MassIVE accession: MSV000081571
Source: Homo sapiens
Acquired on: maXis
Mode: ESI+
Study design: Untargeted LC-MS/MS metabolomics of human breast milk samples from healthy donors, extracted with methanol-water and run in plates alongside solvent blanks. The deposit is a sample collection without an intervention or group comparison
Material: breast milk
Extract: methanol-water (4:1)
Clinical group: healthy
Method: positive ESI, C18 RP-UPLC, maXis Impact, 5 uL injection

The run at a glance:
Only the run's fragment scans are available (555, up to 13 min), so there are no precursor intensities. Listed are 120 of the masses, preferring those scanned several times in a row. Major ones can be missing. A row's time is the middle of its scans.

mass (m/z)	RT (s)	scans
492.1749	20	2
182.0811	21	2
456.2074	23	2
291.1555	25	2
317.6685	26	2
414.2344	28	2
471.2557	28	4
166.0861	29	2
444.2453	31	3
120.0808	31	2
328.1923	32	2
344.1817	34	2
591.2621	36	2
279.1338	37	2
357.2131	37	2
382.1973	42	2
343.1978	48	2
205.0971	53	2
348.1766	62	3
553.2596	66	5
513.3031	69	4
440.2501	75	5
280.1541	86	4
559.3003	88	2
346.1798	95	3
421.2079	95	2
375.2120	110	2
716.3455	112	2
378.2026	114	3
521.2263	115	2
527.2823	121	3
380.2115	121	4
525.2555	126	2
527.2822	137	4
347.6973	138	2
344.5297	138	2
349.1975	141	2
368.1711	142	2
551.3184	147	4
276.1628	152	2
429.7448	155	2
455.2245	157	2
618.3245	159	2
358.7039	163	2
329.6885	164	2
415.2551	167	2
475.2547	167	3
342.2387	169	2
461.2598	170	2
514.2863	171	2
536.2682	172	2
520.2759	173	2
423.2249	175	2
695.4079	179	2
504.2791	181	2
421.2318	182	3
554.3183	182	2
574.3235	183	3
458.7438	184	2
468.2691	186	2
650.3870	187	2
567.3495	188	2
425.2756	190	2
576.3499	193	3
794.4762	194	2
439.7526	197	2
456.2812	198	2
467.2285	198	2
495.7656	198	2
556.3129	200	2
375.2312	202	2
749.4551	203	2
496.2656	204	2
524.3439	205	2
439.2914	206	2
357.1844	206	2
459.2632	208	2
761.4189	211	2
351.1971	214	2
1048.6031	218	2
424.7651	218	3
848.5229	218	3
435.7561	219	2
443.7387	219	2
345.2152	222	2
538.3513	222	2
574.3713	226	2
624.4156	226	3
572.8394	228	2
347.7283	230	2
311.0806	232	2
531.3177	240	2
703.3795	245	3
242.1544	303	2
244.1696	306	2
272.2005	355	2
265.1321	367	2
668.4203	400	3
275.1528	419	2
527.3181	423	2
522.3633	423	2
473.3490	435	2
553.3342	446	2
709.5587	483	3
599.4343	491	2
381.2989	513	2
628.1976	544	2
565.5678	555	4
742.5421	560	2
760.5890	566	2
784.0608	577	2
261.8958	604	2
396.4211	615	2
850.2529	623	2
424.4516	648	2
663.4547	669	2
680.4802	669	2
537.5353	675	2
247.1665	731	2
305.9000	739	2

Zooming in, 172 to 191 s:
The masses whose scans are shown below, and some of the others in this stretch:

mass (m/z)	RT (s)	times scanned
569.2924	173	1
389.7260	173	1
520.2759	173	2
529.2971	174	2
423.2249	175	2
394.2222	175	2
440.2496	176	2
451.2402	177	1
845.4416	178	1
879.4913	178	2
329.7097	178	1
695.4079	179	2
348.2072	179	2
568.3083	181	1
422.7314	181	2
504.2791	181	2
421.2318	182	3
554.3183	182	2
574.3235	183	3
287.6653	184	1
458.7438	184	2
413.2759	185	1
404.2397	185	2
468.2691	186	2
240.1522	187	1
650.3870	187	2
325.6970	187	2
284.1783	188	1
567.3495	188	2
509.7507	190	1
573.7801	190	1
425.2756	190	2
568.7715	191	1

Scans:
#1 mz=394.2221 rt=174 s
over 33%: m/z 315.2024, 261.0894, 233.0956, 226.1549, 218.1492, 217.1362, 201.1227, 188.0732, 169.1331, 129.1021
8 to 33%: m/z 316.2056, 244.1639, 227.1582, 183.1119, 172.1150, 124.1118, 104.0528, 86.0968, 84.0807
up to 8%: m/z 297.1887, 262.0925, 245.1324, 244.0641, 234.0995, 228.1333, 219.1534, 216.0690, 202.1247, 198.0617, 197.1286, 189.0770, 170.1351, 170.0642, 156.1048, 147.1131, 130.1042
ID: Low-mass fragments fit 147.1131 C6H15N2O2+, 124.1118 C8H14N+, 86.0968 C5H12N+, 84.0807 C5H10N+.

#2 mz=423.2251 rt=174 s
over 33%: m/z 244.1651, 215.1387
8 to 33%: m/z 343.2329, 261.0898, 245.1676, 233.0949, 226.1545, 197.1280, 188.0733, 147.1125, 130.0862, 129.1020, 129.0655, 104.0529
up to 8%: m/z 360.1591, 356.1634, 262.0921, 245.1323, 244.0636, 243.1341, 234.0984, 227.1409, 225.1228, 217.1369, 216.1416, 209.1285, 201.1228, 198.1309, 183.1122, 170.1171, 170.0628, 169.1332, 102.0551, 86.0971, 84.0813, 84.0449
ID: Low-mass fragments fit 147.1125 C6H15N2O2+, 129.0655 C5H9N2O2+, 102.0551 C4H8NO2+, 86.0971 C5H12N+.

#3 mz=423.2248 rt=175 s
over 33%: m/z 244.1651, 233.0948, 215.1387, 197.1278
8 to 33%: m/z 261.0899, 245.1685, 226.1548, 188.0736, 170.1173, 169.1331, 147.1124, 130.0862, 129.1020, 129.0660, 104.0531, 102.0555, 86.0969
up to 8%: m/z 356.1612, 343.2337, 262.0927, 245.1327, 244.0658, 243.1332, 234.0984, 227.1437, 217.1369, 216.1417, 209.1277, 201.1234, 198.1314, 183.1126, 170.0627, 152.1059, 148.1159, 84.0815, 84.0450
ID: Low-mass fragments fit 147.1124 C6H15N2O2+, 129.0660 C5H9N2O2+, 102.0555 C4H8NO2+, 86.0969 C5H12N+, 84.0450 C4H6NO+.

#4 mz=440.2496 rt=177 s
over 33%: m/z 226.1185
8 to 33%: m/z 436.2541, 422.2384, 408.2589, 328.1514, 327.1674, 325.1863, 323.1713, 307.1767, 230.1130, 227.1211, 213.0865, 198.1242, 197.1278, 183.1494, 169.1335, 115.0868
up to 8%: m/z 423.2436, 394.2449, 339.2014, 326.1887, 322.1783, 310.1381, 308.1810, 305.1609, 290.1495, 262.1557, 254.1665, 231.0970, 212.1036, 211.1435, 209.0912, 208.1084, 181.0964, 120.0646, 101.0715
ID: Neutral losses: H2O to 422.2384. Low-mass fragments fit 115.0868 C5H11N2O+, 101.0715 C4H9N2O+. Candidate ion formulas, none certain: C20H34N5O6+ 0.39.

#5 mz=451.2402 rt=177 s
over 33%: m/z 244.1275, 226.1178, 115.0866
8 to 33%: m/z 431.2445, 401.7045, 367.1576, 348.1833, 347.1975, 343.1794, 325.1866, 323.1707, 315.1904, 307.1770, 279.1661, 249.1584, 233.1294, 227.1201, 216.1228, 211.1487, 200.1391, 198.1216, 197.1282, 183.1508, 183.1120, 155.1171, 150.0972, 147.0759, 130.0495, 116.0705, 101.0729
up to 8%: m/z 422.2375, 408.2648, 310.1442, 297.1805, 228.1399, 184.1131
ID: Low-mass fragments fit 147.0759 C5H11N2O3+, 130.0495 C5H8NO3+, 116.0705 C5H10NO2+, 115.0866 C5H11N2O+.

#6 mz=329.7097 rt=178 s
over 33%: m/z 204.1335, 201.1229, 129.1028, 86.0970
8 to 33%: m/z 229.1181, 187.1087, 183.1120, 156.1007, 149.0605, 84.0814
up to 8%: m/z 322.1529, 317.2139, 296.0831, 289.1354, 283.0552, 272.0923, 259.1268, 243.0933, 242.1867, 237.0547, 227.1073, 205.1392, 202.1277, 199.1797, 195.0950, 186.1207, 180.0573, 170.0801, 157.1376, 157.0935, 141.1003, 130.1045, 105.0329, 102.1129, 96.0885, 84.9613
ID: Low-mass fragments fit 129.1028 C6H13N2O+, 86.0970 C5H12N+, 84.0814 C5H10N+. Often a marker: 86.0970 (leucine or isoleucine immonium), 84.0814 (lysine or pipecolate immonium); isomers are possible.

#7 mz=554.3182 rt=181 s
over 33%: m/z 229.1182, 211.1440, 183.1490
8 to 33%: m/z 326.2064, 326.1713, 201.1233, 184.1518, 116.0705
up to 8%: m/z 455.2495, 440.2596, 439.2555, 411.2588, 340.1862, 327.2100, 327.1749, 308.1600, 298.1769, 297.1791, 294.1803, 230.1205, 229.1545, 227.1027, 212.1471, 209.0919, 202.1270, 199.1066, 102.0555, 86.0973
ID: Likely formula C26H43N5O8 ([M+H]+, ion C26H44N5O8+). Estimated probability 0.98. Likely class: Polypeptides.
Peak formulas, by exact mass: 116.0705 C5H10NO2+; 183.1490 C10H19N2O+; 201.1233 C9H17N2O3+; 211.1440 C11H19N2O2+; 229.1182 C10H17N2O4+; 229.1545 C11H21N2O3+; 326.1713 C15H24N3O5+; 326.2064 C16H28N3O4+; 411.2588 C20H35N4O5+; 439.2555 C21H35N4O6+

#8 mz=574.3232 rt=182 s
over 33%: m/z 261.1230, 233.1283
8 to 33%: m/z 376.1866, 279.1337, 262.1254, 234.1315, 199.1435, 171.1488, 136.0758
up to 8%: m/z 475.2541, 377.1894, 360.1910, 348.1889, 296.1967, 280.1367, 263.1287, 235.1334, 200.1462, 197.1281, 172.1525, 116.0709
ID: Likely formula C29H43N5O7 ([M+H]+, ion C29H44N5O7+). Estimated probability 1.00. Likely class: Polypeptides.
Peak formulas, by exact mass: 116.0709 C5H10NO2+; 136.0758 C8H10NO+; 171.1488 C9H19N2O+; 199.1435 C10H19N2O2+; 233.1283 C13H17N2O2+; 261.1230 C14H17N2O3+; 279.1337 C14H19N2O4+; 296.1967 C15H26N3O3+; 376.1866 C19H26N3O5+
Candidates for C29H43N5O7 [M+H]+, with the chance of each: 22% CC(C)C(N)C(=O)NC(C(=O)N1CCCC1C(=O)NC(Cc1ccc(O)cc1)C(=O)N1CCCC1C(=O)O)C(C)C (in silico); 78% none of these

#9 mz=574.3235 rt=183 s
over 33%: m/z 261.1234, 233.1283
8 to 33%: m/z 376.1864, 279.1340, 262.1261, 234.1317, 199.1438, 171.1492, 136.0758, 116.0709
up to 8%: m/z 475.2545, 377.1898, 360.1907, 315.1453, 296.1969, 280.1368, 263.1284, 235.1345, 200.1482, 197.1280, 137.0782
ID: Likely formula C29H43N5O7 ([M+H]+, ion C29H44N5O7+). Estimated probability 1.00. Likely class: Polypeptides.
Peak formulas, by exact mass: 116.0709 C5H10NO2+; 136.0758 C8H10NO+; 171.1492 C9H19N2O+; 199.1438 C10H19N2O2+; 233.1283 C13H17N2O2+; 261.1234 C14H17N2O3+; 279.1340 C14H19N2O4+; 296.1969 C15H26N3O3+; 376.1864 C19H26N3O5+
Candidates for C29H43N5O7 [M+H]+, with the chance of each: 22% CC(C)C(N)C(=O)NC(C(=O)N1CCCC1C(=O)NC(Cc1ccc(O)cc1)C(=O)N1CCCC1C(=O)O)C(C)C (in silico); 78% none of these

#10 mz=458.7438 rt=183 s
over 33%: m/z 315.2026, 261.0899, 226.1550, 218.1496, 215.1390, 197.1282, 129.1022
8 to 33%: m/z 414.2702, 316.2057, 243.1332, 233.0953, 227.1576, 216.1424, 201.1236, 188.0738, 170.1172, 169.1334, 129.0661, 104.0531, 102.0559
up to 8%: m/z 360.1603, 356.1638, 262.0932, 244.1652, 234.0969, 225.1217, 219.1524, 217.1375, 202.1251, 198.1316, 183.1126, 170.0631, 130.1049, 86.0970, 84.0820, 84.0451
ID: Low-mass fragments fit 129.0661 C5H9N2O2+, 86.0970 C5H12N+.

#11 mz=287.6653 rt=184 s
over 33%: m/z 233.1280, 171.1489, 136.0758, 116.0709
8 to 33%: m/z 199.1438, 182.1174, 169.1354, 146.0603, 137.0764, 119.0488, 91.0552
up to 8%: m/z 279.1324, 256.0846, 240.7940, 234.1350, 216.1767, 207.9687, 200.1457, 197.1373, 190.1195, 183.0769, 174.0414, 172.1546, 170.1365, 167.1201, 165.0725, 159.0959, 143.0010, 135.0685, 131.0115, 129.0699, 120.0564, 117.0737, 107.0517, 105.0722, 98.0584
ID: No confident match or formula.

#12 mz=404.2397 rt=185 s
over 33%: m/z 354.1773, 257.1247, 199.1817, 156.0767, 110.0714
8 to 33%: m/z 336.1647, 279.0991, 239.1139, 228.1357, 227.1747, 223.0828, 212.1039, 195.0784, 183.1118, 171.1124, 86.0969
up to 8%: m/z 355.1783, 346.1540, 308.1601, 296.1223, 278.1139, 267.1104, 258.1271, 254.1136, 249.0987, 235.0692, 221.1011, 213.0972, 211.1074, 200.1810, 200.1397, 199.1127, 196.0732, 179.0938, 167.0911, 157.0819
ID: Low-mass fragments fit 156.0767 C6H10N3O2+, 86.0969 C5H12N+. Often a marker: 86.0969 (leucine or isoleucine immonium); isomers are possible.

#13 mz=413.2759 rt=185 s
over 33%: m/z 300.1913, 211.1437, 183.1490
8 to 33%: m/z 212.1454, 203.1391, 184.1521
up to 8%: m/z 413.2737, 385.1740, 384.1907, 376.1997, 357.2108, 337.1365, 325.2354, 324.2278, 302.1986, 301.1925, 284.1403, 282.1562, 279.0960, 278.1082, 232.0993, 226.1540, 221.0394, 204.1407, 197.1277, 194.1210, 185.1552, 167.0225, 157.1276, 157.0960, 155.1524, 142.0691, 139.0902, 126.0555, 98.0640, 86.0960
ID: Likely formula C20H36N4O5 ([M+H]+, ion C20H37N4O5+). Estimated probability 0.98. Likely class: Polypeptides.
Peak formulas, by exact mass: 86.0960 C5H12N+; 183.1490 C10H19N2O+; 203.1391 C9H19N2O3+; 211.1437 C11H19N2O2+; 300.1913 C14H26N3O4+; 413.2737 precursor

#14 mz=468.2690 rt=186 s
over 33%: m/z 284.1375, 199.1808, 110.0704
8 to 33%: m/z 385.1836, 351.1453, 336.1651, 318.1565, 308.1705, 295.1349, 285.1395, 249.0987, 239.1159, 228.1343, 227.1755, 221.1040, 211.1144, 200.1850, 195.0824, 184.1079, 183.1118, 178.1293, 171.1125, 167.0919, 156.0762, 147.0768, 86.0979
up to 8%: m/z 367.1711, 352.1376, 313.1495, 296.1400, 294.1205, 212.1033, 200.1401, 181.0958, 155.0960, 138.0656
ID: Low-mass fragments fit 156.0762 C6H10N3O2+, 138.0656 C6H8N3O+.

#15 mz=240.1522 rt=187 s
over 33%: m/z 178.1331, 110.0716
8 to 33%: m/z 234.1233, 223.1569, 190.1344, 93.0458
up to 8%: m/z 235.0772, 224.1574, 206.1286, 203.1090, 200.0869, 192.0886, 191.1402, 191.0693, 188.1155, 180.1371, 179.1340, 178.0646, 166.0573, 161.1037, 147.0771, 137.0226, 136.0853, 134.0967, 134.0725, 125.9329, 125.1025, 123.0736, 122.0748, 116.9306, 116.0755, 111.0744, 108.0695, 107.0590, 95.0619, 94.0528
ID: Candidate ion formulas, none certain: C12H22N3S+ 0.14.

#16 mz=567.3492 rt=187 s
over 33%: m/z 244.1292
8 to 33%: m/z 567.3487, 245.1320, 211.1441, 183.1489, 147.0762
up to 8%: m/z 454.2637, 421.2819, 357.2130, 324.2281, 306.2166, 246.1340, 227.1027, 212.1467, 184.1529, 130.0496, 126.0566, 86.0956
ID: Ion formula C27H47N6O7+; adduct and structure open. Estimated probability 1.00.
Peak formulas, by exact mass: 147.0762 C5H11N2O3+; 183.1489 C10H19N2O+; 211.1441 C11H19N2O2+; 227.1027 C10H15N2O4+; 244.1292 C10H18N3O4+; 567.3487 precursor

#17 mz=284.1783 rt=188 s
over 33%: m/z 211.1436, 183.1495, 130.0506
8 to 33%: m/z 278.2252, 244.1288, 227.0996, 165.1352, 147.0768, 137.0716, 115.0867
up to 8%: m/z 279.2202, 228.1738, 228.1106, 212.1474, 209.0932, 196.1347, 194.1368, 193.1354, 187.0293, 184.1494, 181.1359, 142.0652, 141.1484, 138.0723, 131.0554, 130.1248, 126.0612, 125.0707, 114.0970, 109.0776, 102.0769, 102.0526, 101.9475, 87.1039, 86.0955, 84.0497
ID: Low-mass fragments fit 115.0867 C5H11N2O+.

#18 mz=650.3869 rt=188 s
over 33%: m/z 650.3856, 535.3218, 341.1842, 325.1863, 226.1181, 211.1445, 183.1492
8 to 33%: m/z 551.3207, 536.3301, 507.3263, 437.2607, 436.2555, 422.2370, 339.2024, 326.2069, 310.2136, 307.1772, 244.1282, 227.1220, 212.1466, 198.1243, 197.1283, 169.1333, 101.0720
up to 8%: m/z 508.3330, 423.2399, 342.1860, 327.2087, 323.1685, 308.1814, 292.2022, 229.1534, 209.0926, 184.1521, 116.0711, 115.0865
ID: Likely formula C31H51N7O8 ([M+H]+, ion C31H52N7O8+). Estimated probability 0.99.
Peak formulas, by exact mass: 115.0865 C5H11N2O+; 116.0711 C5H10NO2+; 169.1333 C9H17N2O+; 183.1492 C10H19N2O+; 197.1283 C10H17N2O2+; 198.1243 C9H16N3O2+; 209.0926 C10H13N2O3+; 211.1445 C11H19N2O2+; 226.1181 C10H16N3O3+; 292.2022 C16H26N3O2+; 307.1772 C15H23N4O3+; 310.2136 C16H28N3O3+; 326.2069 C16H28N3O4+; 422.2370 C15H32N7O7+; 436.2555 C21H34N5O5+; 508.3330 C22H46N5O8+; 535.3218 C26H43N6O6+; 551.3207 C26H43N6O7+ (C5H9NO lost); 650.3856 precursor
Candidates for C31H51N7O8 [M+H]+, with the chance of each: 7% CCC(C)C(NC(=O)C1CCCN1C(=O)C(CCC(N)=O)NC(=O)C1CCCN1C(=O)C(N)C(C)C)C(=O)N1CCCC1C(=O)O (in silico); 4% CC(C)CC(NC(=O)C1CCCN1C(=O)C(CCC(N)=O)NC(=O)C1CCCN1C(=O)C(N)C(C)C)C(=O)N1CCCC1C(=O)O (in silico); 89% none of these

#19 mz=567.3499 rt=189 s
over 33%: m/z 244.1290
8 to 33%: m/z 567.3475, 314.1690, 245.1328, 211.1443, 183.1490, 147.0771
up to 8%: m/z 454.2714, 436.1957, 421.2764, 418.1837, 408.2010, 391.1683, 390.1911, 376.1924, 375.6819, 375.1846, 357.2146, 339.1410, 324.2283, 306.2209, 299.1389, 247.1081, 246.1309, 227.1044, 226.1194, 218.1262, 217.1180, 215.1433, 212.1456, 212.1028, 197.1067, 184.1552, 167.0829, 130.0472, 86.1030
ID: Likely formula C27H46N6O7 ([M+H]+, ion C27H47N6O7+). Estimated probability 0.96.
Peak formulas, by exact mass: 147.0771 C5H11N2O3+; 183.1490 C10H19N2O+; 211.1443 C11H19N2O2+; 217.1180 C9H17N2O4+; 227.1044 C11H11N6+; 244.1290 C10H18N3O4+; 314.1690 C12H22N6O4+•; 567.3475 precursor
Candidates for C27H46N6O7 [M+H]+, with the chance of each: 9% CCC(C)C(NC(=O)C1CCCN1)C(=O)NC(CC(C)C)C(=O)N1CCCC1C(=O)NC(CCC(N)=O)C(=O)O (in silico); 3% CC(C)CC(N)C(=O)N1CCCC1C(=O)NC(CC(C)C)C(=O)N1CCCC1C(=O)NC(CCC(N)=O)C(=O)O (in silico); 88% none of these

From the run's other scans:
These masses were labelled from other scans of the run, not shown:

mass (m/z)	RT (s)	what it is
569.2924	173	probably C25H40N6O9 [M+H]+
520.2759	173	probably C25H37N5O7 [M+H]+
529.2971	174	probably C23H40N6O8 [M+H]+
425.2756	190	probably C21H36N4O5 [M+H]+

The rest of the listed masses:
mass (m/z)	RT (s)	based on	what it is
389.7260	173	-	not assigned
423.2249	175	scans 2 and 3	not assigned
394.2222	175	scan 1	not assigned
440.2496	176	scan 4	not assigned
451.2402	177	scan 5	not assigned
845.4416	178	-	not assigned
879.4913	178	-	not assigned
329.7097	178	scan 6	not assigned
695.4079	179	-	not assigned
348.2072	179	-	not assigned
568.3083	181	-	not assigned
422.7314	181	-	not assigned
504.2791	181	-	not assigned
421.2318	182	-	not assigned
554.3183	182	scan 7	probably C26H43N5O8 [M+H]+
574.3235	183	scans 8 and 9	probably C29H43N5O7 [M+H]+
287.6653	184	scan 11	not assigned
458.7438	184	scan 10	not assigned
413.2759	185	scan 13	probably C20H36N4O5 [M+H]+
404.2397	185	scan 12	not assigned
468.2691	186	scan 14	not assigned
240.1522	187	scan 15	not assigned
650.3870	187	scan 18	probably C31H51N7O8 [M+H]+
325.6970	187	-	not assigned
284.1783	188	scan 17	not assigned
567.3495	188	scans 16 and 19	probably C27H46N6O7 [M+H]+
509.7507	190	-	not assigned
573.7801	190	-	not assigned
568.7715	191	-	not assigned